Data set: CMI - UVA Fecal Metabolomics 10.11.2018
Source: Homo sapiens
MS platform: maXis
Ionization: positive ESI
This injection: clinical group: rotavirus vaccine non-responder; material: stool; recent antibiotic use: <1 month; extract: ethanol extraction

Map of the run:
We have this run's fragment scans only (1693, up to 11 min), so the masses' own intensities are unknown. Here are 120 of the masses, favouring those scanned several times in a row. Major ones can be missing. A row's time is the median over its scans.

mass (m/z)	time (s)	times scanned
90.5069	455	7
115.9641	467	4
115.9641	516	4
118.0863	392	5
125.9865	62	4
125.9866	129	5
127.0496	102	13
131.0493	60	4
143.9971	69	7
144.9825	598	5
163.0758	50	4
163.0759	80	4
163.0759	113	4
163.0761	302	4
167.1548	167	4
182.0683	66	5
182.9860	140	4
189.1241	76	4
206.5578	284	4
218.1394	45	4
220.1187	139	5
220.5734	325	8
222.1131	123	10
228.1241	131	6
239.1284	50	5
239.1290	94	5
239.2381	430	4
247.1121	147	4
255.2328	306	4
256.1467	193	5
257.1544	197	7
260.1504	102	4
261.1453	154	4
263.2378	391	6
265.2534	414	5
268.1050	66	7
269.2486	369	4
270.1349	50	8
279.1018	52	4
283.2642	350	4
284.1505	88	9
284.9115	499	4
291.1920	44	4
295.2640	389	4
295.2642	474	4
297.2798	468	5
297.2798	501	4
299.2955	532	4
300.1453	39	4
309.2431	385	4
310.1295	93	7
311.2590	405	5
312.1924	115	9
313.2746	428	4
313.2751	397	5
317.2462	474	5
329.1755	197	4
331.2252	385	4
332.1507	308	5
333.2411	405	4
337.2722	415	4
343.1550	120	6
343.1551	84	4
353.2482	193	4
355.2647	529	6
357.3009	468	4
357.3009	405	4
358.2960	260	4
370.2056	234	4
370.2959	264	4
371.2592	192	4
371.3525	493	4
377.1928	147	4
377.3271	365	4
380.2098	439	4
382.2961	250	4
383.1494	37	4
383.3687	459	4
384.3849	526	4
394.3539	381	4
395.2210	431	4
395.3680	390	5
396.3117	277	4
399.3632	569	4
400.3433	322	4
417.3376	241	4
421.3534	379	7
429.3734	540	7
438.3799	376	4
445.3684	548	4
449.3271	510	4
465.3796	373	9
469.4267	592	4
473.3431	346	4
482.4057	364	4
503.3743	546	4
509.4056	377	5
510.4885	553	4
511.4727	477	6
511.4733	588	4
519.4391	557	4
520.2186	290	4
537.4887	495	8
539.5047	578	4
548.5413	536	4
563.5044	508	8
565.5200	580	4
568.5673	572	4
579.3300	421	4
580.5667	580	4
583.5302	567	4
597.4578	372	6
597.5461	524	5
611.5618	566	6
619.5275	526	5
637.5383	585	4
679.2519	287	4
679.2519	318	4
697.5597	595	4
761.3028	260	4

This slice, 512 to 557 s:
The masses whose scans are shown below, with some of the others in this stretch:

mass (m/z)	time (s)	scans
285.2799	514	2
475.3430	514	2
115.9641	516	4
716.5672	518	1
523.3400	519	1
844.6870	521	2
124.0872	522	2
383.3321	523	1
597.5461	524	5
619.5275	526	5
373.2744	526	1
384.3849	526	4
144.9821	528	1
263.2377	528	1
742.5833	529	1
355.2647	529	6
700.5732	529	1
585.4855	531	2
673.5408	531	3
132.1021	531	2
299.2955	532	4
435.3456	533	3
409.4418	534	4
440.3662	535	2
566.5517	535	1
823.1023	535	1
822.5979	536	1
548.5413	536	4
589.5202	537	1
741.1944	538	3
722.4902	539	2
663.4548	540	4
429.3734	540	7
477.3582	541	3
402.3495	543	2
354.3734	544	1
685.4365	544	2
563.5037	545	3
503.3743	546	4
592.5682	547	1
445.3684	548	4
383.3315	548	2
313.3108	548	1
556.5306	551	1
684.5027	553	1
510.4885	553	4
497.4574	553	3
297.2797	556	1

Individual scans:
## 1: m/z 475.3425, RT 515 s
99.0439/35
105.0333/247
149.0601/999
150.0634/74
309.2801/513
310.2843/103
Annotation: Likely 2-[2-[(Z)-octadec-9-enoyl]oxyethoxy]ethyl benzoate, CCCCCCCCC=CCCCCCCCC(=O)OCCOCCOC(=O)c1ccccc1 or a close isomer (C29H46O5, [M+H]+). Likely class: Benzene and substituted derivatives.
Peaks:
105.0333: C7H5O+
149.0601: C9H9O2+
309.2801: C20H37O2+

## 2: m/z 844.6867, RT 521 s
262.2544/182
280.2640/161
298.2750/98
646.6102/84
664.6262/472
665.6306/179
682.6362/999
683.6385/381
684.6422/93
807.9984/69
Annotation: Ion C48H94NO10+, likely [M+H]+ of C48H93NO10; structure open. Likely class: Sphingolipids.
Peaks:
262.2544: C18H32N+
280.2640: C18H34NO+
298.2750: C18H36NO2+
664.6262: C42H82NO4+
682.6362: C42H84NO5+

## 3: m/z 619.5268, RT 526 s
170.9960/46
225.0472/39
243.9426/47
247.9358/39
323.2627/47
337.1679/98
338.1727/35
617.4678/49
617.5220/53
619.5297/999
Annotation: Tentative composition C37H72NaO5+. Another ion of the same compound would help confirm this.

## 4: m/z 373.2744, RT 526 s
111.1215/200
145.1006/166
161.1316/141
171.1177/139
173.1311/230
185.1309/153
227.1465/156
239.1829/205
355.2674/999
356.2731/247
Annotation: The ion is C24H37O3+. May be an in-source fragment.

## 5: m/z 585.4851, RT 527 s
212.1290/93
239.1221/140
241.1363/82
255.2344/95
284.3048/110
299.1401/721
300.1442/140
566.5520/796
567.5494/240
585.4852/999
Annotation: Tentative composition C36H66NaO4+. Another ion of the same compound would help confirm this.

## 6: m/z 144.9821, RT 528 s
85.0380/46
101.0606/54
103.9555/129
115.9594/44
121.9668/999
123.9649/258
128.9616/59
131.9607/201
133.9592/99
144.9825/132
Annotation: Likely inorganic or metal-containing ion.

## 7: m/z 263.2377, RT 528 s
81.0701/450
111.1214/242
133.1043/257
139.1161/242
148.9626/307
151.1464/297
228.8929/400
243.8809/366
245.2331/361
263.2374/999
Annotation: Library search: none. Formula: undetermined. Fragments with one fitting formula: 81.0701 C6H9+.

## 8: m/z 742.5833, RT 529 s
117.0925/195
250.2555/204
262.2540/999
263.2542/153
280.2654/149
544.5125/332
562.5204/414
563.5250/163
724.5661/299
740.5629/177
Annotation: Ion C42H80NO9+, likely [M+H]+ of C42H79NO9; structure open. Likely class: Sphingolipids. A better scan would help confirm this.
Peaks:
262.2540: C18H32N+
544.5125: C36H66NO2+
562.5204: C36H68NO3+

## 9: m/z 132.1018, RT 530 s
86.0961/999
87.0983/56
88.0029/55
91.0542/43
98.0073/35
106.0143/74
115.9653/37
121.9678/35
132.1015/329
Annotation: Tentatively Leucine, CC(C)CC(N)C(=O)O or a related isomer (C6H13NO2, [M+H]+). Likely class: Carboxylic acids and derivatives.
Peaks:
86.0961: C5H12N+
132.1015: precursor

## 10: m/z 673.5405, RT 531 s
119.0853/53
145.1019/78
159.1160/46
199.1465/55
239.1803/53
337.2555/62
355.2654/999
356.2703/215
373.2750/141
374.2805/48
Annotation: Likely CCCCCCCCC=CCCCCCCCC(=O)OC1CCC2(C)C(C1)CC(O)C1C2CC(O)C2(C)C(C(C)CCC(=O)O)CCC12 or a close isomer (C42H72O6, [M+H]+). Likely class: Steroids and steroid derivatives.
Structure candidates for C42H72O6 [M+H]+, most likely first:
CCCCCCCCC=CCCCCCCCC(=O)OC1CCC2(C)C(C1)CC(O)C1C2CC(O)C2(C)C(C(C)CCC(=O)O)CCC12 0.11
other 0.89
Peaks:
119.0853: C9H11+
145.1019: C11H13+
239.1803: C18H23+
355.2654: C24H35O2+
373.2750: C24H37O3+

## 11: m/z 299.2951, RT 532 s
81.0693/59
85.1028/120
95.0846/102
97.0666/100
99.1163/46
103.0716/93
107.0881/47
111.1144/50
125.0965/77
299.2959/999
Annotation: Ion C19H39O2+, likely [M+H]+ of C19H38O2; structure open.

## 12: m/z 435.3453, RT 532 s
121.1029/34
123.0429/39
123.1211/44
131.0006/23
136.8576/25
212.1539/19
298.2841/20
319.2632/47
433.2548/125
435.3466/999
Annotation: Tentative composition C25H48NaO4+. Another ion of the same compound would help confirm this.

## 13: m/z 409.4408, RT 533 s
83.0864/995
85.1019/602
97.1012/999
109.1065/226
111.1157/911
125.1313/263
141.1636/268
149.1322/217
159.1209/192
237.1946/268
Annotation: Tentatively the lipid FOH 28:1 (C28H56O, [M+H]+).

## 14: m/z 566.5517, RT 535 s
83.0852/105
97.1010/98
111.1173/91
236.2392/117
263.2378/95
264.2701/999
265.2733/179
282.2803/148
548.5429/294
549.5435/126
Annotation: Lipid: Cer 18:1;O2/18:0 (C36H71NO3, [M+H]+).
Peaks:
83.0852: C6H11+
97.1010: C7H13+
111.1173: C8H15+
263.2378: C18H31O+
264.2701: C18H34N+
282.2803: C18H36NO+
548.5429: C36H70NO2+

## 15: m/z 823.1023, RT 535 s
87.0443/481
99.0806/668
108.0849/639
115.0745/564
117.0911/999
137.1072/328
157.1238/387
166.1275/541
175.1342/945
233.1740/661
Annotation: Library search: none. Formula: undetermined. Fragments with one fitting formula: 137.1072 C8H13N2+, 99.0806 C6H11O+, 87.0443 C4H7O2+.

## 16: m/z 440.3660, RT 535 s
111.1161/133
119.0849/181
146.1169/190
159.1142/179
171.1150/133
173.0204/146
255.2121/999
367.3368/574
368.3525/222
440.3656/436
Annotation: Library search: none. Formula: undetermined.

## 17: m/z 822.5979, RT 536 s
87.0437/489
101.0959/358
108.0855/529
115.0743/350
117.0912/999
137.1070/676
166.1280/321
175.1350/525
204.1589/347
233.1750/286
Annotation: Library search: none. Formula: undetermined. Fragments with one fitting formula: 137.1070 C8H13N2+, 117.0912 C6H13O2+, 87.0437 C4H7O2+.

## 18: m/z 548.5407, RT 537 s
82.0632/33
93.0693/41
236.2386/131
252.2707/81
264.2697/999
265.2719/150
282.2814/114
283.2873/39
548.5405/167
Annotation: Comes out with scan 14, and the two masses fit one molecule, C36H71NO3, as [M+H]+ there and [M+H-H2O]+ here. The ion is then C36H70NO2+.
Peaks:
93.0693: C7H9+
236.2386: C16H30N+
264.2697: C18H34N+
548.5405: precursor

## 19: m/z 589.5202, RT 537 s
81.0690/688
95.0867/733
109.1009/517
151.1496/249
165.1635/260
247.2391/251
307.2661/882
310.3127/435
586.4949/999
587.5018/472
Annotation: Tentative composition C38H69O4+.

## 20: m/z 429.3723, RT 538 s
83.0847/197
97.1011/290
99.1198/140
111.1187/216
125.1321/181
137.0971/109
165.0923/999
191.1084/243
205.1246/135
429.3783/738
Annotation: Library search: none. Formula: undetermined. Fragments with one fitting formula: 137.0971 C9H13O+, 125.1321 C9H17+, 97.1011 C7H13+.

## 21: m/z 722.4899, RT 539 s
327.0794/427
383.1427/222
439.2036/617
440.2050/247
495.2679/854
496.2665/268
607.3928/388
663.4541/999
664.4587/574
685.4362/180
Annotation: Tentative composition C44H69NO5P+.
Peaks:
439.2036: C26H32O4P+
495.2679: C30H40O4P+
607.3928: C38H56O4P+
663.4541: C42H64O4P+

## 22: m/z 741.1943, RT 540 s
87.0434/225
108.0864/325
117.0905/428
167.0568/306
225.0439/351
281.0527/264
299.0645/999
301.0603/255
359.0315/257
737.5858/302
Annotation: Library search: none. Formula: undetermined.

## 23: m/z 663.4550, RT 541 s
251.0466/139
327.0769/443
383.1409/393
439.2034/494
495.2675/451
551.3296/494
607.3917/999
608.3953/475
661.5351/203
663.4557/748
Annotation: Level 2: Tris(2,4-di-tert-butylphenyl)phosphate | C42H63O4P | [M+H]+ | CC(C)(C)c1ccc(OP(=O)(Oc2ccc(C(C)(C)C)cc2C(C)(C)C)Oc2ccc(C(C)(C)C)cc2C(C)(C)C)c(C(C)(C)C)c1.
Peaks:
383.1409: C22H24O4P+
439.2034: C26H32O4P+
495.2675: C30H40O4P+
551.3296: C34H48O4P+
607.3917: C38H56O4P+
663.4557: precursor

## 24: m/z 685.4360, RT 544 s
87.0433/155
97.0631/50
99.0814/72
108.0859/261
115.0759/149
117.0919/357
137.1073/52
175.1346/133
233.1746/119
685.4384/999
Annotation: Comes out with scan 23, and the two masses fit one molecule, C42H63O4P, as [M+H]+ there and [M+Na]+ here. That would make the ion C42H63NaO4P+.

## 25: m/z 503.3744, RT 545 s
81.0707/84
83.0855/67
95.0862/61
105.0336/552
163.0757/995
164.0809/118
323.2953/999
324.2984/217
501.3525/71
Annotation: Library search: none. Formula: undetermined. Fragments with one fitting formula: 95.0862 C7H11+, 83.0855 C6H11+, 81.0707 C6H9+.

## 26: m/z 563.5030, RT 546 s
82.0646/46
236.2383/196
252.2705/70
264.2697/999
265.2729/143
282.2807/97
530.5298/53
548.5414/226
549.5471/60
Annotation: Tentative composition C36H67O4+. A better scan would help confirm this. Some main peaks are unassigned, so the spectrum may be mixed.

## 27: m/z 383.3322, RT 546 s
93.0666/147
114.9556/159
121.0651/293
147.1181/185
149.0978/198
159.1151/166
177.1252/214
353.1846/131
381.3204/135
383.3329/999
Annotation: Tentative composition C27H43O+.

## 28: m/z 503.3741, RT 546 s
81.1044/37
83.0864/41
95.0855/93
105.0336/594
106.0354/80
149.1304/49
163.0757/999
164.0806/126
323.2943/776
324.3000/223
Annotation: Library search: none. Tentative formulas, best first: C31H51O5+ 0.74. Under C31H51O5+: peaks explained: 323.2943 C21H39O2+, 163.0757 C10H11O2+, 105.0336 C7H5O+, 95.0855 C7H11+, 83.0864 C6H11+.

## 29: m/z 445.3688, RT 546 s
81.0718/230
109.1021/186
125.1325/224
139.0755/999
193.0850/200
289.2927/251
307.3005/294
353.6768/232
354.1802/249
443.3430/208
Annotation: Tentative composition C29H49O3+.

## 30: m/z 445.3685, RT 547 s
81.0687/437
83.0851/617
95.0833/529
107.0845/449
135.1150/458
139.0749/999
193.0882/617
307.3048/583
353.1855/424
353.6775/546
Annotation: Tentative composition C29H49O3+. Some main peaks are unassigned, so the spectrum may be mixed.

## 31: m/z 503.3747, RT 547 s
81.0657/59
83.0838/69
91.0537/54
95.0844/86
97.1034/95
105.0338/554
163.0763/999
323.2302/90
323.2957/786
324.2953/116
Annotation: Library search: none. Tentative formulas, best first: C31H51O5+ 0.73. The first would be C31H50O5 as [M+H]+. Under C31H51O5+: peaks explained: 323.2957 C21H39O2+, 163.0763 C10H11O2+, 105.0338 C7H5O+, 91.0537 C7H7+.

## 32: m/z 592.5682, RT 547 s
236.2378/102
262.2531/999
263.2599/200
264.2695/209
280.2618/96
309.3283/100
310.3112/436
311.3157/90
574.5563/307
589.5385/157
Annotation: Probably Cer 38:2;O2, C38H73NO3, as [M+H]+.
Peaks:
236.2378: C16H30N+
262.2531: C18H32N+
264.2695: C18H34N+
310.3112: C20H40NO+
574.5563: C38H72NO2+

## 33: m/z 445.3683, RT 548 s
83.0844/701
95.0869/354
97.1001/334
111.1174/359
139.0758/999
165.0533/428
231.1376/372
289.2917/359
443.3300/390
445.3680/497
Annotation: Tentative composition C29H49O3+.

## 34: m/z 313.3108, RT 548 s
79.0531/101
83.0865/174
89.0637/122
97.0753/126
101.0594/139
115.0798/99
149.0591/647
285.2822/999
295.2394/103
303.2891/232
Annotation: Tentative composition C20H41O2+. Some main peaks are unassigned, so the spectrum may be mixed.

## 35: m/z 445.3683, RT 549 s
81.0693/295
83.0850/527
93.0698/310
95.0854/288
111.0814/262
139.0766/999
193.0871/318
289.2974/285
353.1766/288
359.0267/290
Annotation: Tentative composition C29H49O3+. A better scan would help confirm this.

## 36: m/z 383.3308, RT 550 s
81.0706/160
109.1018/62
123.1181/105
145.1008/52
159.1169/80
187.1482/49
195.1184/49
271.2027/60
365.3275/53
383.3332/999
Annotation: Tentative composition C27H43O+.

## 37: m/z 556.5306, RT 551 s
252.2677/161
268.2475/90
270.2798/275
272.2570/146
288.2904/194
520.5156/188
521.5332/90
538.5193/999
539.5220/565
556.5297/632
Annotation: Tentatively the lipid Cer 34:0;O3 (C34H69NO4, [M+H]+).
Peaks:
252.2677: C17H34N+
270.2798: C17H36NO+
288.2904: C17H38NO2+
538.5193: C34H68NO3+
556.5297: precursor

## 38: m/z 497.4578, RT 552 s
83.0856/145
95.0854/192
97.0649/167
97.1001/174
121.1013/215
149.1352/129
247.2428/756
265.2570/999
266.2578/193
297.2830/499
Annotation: The ion is C31H61O4+.

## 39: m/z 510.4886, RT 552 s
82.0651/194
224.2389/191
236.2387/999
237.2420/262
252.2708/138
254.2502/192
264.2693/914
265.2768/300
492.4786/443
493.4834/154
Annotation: Ion C32H64NO3+, likely [M+H]+ of C32H63NO3; structure open. Likely class: Sphingolipids. A better scan would help confirm this.
Peaks:
82.0651: C5H8N+
236.2387: C16H30N+
264.2693: C18H34N+
492.4786: C32H62NO2+

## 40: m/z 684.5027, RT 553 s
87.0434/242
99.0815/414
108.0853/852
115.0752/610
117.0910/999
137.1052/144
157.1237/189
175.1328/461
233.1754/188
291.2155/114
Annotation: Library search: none. Formula: undetermined. Fragments with one fitting formula: 87.0434 C4H7O2+.

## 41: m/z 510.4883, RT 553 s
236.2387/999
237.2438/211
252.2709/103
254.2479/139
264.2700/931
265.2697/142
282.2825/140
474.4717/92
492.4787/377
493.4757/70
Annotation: Ion C32H64NO3+, likely [M+H]+ of C32H63NO3; structure open. A better scan would help confirm this.
Peaks:
236.2387: C16H30N+
254.2479: C16H32NO+
264.2700: C18H34N+
492.4787: C32H62NO2+

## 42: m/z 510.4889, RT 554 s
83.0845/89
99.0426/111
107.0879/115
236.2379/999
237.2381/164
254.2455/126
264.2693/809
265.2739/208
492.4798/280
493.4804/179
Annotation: Ion C32H64NO3+, likely [M+H]+ of C32H63NO3; structure open. Likely class: Sphingolipids.
Peaks:
236.2379: C16H30N+
264.2693: C18H34N+
492.4798: C32H62NO2+

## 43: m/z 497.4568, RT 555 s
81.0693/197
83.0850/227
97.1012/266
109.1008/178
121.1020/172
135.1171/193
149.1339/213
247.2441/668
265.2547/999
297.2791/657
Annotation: The ion is C31H61O4+. Likely class: Fatty Acyls.
Peaks:
81.0693: C6H9+
83.0850: C6H11+
97.1012: C7H13+
109.1008: C8H13+
121.1020: C9H13+
135.1171: C10H15+
297.2791: C19H37O2+

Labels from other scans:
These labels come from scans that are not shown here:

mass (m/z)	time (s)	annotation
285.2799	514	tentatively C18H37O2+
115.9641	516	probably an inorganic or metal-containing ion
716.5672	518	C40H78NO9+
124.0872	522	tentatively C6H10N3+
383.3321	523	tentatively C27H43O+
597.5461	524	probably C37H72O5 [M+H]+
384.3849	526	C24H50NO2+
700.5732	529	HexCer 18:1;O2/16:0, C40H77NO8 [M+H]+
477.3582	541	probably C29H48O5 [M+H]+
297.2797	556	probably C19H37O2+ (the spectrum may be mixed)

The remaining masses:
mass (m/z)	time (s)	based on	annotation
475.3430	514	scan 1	likely 2-[2-[(Z)-octadec-9-enoyl]oxyethoxy]ethyl benzoate or an isomer, C29H46O5 [M+H]+, usually a lab contaminant
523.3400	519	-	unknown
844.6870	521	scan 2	probably C48H93NO10 [M+H]+
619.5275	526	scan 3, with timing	probably [M+Na]+ of the molecule that gives 597.5461 (C37H72O5)
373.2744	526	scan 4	probably C24H37O3+
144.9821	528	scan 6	probably an inorganic or metal-containing ion
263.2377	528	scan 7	unknown
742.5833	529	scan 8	probably C42H79NO9 [M+H]+
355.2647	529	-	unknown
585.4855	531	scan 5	tentatively C36H66NaO4+
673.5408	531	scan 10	likely CCCCCCCCC=CCCCCCCCC(=O)OC1CCC2(C)C(C1)CC(O)C1C2CC(O)C2(C)C(C(C)CCC(=O)O)CCC12 or an isomer, C42H72O6 [M+H]+
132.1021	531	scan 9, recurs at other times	tentatively Leucine or an isomer, C6H13NO2 [M+H]+ (perhaps background, or a peak's tail)
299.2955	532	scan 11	probably C19H38O2 [M+H]+
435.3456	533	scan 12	tentatively C25H48NaO4+
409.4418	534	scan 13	tentatively FOH 28:1, C28H56O [M+H]+
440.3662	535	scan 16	unknown
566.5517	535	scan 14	Cer 18:1;O2/18:0, C36H71NO3 [M+H]+
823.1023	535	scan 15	unknown
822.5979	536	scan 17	unknown
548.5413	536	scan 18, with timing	probably [M+H-H2O]+ of the molecule that gives 566.5517 (Cer 18:1;O2/18:0)
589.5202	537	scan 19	tentatively C38H69O4+
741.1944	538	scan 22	unknown
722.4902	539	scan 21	tentatively C44H69NO5P+
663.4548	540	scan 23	putatively Tris(2,4-di-tert-butylphenyl)phosphate, C42H63O4P [M+H]+, usually a lab contaminant
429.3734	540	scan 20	unknown
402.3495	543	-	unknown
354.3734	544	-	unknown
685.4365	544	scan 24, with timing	probably [M+Na]+ of the molecule that gives 663.4548 (putatively Tris(2,4-di-tert-butylphenyl)phosphate), usually a lab contaminant
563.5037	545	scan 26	tentatively C36H67O4+ (the spectrum may be mixed)
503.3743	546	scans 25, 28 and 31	unknown
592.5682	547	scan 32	likely Cer 38:2;O2, C38H73NO3 [M+H]+
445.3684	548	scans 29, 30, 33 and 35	tentatively C29H49O3+
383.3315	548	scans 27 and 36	tentatively C27H43O+
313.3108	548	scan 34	tentatively C20H41O2+ (the spectrum may be mixed)
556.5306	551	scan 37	tentatively Cer 34:0;O3, C34H69NO4 [M+H]+
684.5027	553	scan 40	unknown
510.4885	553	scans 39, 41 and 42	probably C32H63NO3 [M+H]+
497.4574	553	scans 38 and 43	probably C31H61O4+

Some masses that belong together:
- At 524 s, 2 masses probably come from one molecule, C37H72O5: 597.5461 [M+H]+ and 619.5275 [M+Na]+.
- At 535 s, 2 masses probably come from one molecule, Cer 18:1;O2/18:0 (C36H71NO3): 566.5517 [M+H]+ and 548.5413 [M+H-H2O]+.
- At 540 s, 2 masses probably come from one molecule, putatively Tris(2,4-di-tert-butylphenyl)phosphate (C42H63O4P), usually a lab contaminant: 663.4548 [M+H]+ and 685.4365 [M+Na]+.